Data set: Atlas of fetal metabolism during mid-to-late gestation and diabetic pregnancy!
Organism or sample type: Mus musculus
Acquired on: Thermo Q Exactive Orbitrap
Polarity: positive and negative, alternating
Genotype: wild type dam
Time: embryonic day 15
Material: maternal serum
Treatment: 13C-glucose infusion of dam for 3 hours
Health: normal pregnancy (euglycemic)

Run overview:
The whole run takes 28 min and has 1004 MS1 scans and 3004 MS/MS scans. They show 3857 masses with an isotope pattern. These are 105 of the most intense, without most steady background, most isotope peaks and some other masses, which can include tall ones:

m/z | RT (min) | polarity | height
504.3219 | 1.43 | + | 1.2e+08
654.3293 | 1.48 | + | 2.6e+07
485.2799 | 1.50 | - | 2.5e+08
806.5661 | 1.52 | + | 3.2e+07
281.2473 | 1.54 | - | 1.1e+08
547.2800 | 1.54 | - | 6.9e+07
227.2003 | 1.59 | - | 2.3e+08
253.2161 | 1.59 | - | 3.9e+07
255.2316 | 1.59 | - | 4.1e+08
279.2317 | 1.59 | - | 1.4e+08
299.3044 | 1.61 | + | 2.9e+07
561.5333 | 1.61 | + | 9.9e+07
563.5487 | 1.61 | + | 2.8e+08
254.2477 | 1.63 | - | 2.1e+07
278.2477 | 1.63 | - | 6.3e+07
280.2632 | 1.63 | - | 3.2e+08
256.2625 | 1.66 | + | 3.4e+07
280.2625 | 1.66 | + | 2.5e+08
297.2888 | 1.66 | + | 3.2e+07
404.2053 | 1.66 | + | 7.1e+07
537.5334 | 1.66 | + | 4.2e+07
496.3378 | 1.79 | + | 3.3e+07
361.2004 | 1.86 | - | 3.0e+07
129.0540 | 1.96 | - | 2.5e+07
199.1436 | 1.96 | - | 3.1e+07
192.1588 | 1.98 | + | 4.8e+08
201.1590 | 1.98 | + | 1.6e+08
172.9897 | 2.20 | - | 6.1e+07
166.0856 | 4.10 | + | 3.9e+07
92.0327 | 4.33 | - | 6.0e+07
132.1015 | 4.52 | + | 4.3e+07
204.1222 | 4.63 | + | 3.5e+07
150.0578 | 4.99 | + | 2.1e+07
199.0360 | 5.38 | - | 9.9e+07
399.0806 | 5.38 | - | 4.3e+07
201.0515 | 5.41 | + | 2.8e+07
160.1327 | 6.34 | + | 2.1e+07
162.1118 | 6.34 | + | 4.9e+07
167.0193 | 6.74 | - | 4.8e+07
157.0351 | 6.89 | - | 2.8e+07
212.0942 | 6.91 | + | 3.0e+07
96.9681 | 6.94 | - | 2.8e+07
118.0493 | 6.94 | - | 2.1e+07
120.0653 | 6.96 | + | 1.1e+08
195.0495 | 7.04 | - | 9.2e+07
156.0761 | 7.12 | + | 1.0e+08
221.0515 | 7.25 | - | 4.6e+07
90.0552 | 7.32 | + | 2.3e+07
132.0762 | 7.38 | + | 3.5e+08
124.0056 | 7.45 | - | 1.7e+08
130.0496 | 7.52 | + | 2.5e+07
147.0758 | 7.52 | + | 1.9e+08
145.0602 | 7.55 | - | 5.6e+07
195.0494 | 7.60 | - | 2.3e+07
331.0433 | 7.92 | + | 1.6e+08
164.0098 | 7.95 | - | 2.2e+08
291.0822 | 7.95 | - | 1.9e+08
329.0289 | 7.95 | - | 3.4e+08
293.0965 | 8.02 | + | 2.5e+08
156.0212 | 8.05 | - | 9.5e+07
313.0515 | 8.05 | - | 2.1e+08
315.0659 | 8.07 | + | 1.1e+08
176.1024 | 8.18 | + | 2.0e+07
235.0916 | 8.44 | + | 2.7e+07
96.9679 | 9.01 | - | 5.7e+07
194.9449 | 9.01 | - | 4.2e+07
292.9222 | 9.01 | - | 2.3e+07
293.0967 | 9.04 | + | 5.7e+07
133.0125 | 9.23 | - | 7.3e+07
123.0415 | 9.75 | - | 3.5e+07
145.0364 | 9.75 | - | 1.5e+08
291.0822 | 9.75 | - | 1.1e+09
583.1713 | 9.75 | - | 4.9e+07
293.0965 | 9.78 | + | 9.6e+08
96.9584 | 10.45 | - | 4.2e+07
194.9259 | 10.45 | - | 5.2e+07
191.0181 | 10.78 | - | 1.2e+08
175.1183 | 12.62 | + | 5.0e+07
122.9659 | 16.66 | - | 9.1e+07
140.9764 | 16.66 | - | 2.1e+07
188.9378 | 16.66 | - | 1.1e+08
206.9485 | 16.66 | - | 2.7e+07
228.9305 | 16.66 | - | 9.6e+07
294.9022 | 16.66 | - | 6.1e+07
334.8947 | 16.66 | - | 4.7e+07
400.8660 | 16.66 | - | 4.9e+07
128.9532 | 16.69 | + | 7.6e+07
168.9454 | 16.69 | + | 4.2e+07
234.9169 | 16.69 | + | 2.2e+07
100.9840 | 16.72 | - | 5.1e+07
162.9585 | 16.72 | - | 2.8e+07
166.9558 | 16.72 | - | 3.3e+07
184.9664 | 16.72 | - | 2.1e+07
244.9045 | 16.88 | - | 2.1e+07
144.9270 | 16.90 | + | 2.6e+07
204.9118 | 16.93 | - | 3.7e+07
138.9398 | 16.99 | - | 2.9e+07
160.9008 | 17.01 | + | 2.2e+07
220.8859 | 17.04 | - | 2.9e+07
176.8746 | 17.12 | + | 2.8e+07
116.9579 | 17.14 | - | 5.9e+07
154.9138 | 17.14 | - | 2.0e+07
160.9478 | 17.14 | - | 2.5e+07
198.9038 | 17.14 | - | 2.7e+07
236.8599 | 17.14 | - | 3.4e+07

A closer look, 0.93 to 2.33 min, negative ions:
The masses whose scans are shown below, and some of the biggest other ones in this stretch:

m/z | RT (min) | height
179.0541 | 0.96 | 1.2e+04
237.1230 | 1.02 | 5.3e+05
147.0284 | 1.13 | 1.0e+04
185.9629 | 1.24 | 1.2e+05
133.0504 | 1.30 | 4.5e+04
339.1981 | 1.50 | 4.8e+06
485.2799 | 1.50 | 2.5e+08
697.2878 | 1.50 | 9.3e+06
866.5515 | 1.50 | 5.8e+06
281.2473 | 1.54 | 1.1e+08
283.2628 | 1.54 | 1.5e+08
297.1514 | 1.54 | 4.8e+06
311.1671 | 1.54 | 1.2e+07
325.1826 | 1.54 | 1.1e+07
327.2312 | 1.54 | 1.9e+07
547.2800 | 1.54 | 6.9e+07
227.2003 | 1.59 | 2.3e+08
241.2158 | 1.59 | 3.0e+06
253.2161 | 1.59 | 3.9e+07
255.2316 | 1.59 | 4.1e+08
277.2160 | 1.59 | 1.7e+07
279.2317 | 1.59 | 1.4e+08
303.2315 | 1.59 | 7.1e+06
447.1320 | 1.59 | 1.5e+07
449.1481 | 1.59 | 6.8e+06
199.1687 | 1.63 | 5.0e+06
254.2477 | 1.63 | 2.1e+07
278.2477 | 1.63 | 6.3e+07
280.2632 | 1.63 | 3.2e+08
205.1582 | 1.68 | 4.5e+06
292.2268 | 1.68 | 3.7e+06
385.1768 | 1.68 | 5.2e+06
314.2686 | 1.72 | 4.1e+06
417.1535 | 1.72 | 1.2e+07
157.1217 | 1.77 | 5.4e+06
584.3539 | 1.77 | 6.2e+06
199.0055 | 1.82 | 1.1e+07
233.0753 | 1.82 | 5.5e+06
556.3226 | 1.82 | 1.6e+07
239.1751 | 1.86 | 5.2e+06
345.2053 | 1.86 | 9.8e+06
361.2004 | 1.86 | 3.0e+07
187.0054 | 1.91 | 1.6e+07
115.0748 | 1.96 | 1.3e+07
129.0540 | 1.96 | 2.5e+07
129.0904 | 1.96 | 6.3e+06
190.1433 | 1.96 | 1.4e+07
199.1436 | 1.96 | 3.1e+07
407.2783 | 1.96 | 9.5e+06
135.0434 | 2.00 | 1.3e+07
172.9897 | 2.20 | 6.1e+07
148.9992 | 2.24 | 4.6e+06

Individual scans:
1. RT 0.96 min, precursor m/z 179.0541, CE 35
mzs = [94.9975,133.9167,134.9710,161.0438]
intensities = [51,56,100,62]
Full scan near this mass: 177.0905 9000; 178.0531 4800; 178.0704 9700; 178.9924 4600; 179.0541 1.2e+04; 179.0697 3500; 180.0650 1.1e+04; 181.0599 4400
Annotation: Ion formula probably C6H11O6-. This ion alone may not settle the call. Some main peaks are unassigned, so the spectrum may be mixed.

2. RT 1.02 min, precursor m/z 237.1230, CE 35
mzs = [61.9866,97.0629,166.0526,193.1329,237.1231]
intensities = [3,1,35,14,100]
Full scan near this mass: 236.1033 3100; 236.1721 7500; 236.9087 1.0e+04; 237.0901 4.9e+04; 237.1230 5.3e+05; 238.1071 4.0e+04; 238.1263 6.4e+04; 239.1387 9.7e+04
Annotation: Ion formula probably C12H17N2O3-. A better scan would help confirm this.

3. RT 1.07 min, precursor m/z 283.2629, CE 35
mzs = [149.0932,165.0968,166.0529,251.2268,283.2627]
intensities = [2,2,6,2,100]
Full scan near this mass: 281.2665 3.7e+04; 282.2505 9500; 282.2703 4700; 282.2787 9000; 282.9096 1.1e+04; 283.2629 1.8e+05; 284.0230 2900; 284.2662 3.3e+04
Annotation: The ion is C18H35O2-.

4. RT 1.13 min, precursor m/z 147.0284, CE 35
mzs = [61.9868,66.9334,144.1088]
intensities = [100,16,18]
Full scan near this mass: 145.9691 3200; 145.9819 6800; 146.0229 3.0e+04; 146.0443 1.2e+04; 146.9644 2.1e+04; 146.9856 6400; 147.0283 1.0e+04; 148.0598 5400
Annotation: Ion formula probably C5H7O5-. A better scan would help confirm this. Some main peaks are unassigned, so the spectrum may be mixed. The spectrum may be mixed.

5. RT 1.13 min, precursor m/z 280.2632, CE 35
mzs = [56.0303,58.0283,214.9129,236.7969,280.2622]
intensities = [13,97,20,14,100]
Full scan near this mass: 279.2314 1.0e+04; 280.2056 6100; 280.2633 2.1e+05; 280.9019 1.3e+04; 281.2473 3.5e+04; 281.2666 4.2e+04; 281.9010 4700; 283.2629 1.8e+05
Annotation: The ion is C18H34NO-. Some main peaks are unassigned, so the spectrum may be mixed.

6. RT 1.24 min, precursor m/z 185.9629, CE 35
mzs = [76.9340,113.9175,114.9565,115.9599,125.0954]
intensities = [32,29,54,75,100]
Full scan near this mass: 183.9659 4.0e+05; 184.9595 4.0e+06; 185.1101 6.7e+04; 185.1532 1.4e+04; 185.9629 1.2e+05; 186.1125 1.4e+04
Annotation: Reads as inorganic or metal-containing ion. (p = 0.65)

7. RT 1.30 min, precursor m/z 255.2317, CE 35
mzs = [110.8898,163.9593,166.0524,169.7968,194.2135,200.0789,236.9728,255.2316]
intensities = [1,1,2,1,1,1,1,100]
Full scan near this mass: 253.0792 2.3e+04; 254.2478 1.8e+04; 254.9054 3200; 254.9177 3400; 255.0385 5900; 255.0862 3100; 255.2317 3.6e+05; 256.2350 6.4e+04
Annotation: Ion formula probably C16H31O2-.

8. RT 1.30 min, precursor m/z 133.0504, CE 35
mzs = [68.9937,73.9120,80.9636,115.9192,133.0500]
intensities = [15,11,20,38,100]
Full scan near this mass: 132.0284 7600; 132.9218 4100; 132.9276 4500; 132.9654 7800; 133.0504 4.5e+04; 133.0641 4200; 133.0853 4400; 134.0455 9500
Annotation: Ion formula probably C5H9O4-.

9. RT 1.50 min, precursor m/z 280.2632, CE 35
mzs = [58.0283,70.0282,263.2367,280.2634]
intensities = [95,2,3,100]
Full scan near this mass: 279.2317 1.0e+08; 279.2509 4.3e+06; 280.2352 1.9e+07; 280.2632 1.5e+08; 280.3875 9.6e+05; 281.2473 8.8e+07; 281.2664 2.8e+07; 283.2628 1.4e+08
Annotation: The ion is C18H34NO-.

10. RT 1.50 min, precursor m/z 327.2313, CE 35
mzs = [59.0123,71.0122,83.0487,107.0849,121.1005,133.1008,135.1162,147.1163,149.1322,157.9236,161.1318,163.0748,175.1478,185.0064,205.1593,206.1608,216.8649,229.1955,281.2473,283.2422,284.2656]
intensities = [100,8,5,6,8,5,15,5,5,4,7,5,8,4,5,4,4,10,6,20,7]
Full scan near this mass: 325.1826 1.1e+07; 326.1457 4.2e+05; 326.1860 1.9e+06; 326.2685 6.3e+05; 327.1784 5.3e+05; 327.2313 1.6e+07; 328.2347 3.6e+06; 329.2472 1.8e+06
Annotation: Ion formula probably C22H31O2-. This spectrum alone may not be enough to confirm it.

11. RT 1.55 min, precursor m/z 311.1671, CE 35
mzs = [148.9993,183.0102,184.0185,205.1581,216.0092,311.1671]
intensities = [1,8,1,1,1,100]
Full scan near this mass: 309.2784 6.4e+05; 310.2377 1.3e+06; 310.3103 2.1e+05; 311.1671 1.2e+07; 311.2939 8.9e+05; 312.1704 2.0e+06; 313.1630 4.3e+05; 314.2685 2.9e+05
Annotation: Likely formula C17H28O3S ([M-H]-, ion C17H27O3S-).

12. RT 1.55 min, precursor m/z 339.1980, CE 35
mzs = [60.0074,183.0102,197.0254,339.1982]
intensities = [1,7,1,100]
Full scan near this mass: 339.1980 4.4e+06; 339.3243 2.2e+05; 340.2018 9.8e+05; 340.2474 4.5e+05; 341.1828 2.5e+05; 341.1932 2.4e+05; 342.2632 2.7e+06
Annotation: Ion formula probably C19H31O3S-.

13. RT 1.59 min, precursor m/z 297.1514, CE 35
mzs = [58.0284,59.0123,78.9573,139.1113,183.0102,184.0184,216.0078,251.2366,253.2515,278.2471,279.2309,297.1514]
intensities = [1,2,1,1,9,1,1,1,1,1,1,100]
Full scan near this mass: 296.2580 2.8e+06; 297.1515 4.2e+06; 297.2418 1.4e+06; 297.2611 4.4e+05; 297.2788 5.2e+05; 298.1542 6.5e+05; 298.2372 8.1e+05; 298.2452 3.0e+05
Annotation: Likely formula C16H26O3S ([M-H]-, ion C16H25O3S-).

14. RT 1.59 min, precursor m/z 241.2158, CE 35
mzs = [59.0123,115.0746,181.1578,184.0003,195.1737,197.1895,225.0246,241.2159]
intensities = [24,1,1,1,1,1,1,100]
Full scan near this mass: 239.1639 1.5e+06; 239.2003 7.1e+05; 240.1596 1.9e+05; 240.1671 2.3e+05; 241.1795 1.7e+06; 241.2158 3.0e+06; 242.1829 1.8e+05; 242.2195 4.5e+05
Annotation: Ion formula probably C15H29O2-. A better scan would help confirm this.

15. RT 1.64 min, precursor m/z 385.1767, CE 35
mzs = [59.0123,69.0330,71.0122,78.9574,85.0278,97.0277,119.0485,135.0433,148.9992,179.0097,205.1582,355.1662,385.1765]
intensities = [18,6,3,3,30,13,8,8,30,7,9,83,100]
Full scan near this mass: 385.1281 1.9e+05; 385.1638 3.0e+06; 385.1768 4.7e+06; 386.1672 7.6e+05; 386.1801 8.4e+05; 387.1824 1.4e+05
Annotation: Reads as metal adduct ion. (p = 0.50)

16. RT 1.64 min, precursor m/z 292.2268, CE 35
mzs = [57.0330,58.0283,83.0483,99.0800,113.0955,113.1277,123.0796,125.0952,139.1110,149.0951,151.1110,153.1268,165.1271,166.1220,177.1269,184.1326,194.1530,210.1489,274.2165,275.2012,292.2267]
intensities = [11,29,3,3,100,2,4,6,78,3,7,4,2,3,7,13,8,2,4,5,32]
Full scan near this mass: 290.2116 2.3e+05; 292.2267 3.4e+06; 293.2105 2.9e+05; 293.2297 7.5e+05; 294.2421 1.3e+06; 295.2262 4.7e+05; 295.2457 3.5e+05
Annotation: The ion is C18H30NO2-. Some main peaks are unassigned, so the spectrum may be mixed.

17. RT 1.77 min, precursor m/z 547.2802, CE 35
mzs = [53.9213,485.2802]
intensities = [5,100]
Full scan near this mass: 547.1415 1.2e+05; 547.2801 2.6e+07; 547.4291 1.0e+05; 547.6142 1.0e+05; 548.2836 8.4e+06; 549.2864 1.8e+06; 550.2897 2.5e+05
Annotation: Tentative formulas, best first: C30H44O7P-, score 0.42.

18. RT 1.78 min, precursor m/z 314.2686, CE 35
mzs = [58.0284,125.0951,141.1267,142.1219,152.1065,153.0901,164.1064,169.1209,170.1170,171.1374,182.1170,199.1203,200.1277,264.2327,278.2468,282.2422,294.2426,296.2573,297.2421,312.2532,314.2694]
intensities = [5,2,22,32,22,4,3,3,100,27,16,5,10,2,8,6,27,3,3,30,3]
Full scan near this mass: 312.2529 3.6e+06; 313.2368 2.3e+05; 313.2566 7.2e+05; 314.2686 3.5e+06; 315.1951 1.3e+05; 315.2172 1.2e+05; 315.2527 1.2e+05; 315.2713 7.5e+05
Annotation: The ion is C18H36NO3-. Some main peaks are unassigned, so the spectrum may be mixed.

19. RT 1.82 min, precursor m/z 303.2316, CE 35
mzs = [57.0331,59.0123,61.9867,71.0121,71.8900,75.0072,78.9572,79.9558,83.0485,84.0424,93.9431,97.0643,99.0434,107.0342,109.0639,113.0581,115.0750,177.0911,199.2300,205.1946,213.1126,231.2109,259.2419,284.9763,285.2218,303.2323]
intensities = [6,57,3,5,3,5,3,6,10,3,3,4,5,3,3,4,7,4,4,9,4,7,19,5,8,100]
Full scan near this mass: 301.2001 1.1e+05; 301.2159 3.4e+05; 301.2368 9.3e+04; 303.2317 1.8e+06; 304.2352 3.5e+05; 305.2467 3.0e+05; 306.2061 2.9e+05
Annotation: The ion is C20H31O2-.

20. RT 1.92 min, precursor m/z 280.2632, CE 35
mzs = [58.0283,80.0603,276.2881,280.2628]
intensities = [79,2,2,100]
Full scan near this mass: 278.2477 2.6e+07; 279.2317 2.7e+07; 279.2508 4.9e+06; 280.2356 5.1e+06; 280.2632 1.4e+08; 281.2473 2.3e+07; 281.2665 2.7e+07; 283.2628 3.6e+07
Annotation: Ion formula probably C18H34NO-.

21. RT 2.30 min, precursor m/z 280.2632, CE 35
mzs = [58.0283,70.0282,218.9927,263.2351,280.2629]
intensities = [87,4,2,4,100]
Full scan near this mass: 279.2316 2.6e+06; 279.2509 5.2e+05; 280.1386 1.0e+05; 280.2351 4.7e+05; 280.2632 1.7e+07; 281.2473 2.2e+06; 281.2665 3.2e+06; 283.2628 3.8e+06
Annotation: The ion is C18H34NO-.

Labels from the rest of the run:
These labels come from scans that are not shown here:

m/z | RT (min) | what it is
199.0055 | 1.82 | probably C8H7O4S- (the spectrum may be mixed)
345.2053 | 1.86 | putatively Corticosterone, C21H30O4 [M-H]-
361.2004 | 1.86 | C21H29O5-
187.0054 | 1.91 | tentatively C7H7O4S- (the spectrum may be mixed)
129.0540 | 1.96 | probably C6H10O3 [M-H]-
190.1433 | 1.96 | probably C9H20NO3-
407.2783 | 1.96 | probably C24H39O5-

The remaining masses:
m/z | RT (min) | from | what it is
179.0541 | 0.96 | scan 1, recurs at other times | tentatively C6H11O6- (the spectrum may be mixed) (perhaps background, or a peak's tail)
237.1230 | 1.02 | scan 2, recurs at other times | tentatively C12H17N2O3- (perhaps background, or a peak's tail)
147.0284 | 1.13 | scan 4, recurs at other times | tentatively C5H7O5- (the spectrum may be mixed) (perhaps background, or a peak's tail)
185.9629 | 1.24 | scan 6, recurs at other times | probably an inorganic or metal-containing ion (perhaps background, or a peak's tail)
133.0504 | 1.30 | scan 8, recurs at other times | tentatively C5H9O4- (perhaps background, or a peak's tail)
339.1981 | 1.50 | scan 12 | tentatively C19H31O3S-
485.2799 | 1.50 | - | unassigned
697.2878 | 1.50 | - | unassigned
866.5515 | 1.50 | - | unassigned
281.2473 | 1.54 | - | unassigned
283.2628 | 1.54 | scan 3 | probably C18H35O2-
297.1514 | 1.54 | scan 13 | probably C16H26O3S [M-H]-
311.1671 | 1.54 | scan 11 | probably C17H28O3S [M-H]-
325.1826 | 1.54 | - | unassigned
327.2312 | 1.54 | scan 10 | tentatively C22H31O2-
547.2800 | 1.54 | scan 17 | unassigned
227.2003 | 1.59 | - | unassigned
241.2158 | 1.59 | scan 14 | tentatively C15H29O2-
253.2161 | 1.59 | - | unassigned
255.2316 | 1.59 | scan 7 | tentatively C16H31O2-
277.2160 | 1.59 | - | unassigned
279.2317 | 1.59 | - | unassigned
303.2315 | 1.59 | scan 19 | probably C20H31O2-
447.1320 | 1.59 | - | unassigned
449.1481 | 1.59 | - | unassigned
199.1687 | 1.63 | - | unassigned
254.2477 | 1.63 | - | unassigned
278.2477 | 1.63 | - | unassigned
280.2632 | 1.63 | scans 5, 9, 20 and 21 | probably C18H34NO- (the spectrum may be mixed)
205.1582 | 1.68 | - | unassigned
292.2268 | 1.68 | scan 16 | probably C18H30NO2- (the spectrum may be mixed)
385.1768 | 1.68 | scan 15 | probably a metal adduct ion
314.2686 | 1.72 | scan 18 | probably C18H36NO3- (the spectrum may be mixed)
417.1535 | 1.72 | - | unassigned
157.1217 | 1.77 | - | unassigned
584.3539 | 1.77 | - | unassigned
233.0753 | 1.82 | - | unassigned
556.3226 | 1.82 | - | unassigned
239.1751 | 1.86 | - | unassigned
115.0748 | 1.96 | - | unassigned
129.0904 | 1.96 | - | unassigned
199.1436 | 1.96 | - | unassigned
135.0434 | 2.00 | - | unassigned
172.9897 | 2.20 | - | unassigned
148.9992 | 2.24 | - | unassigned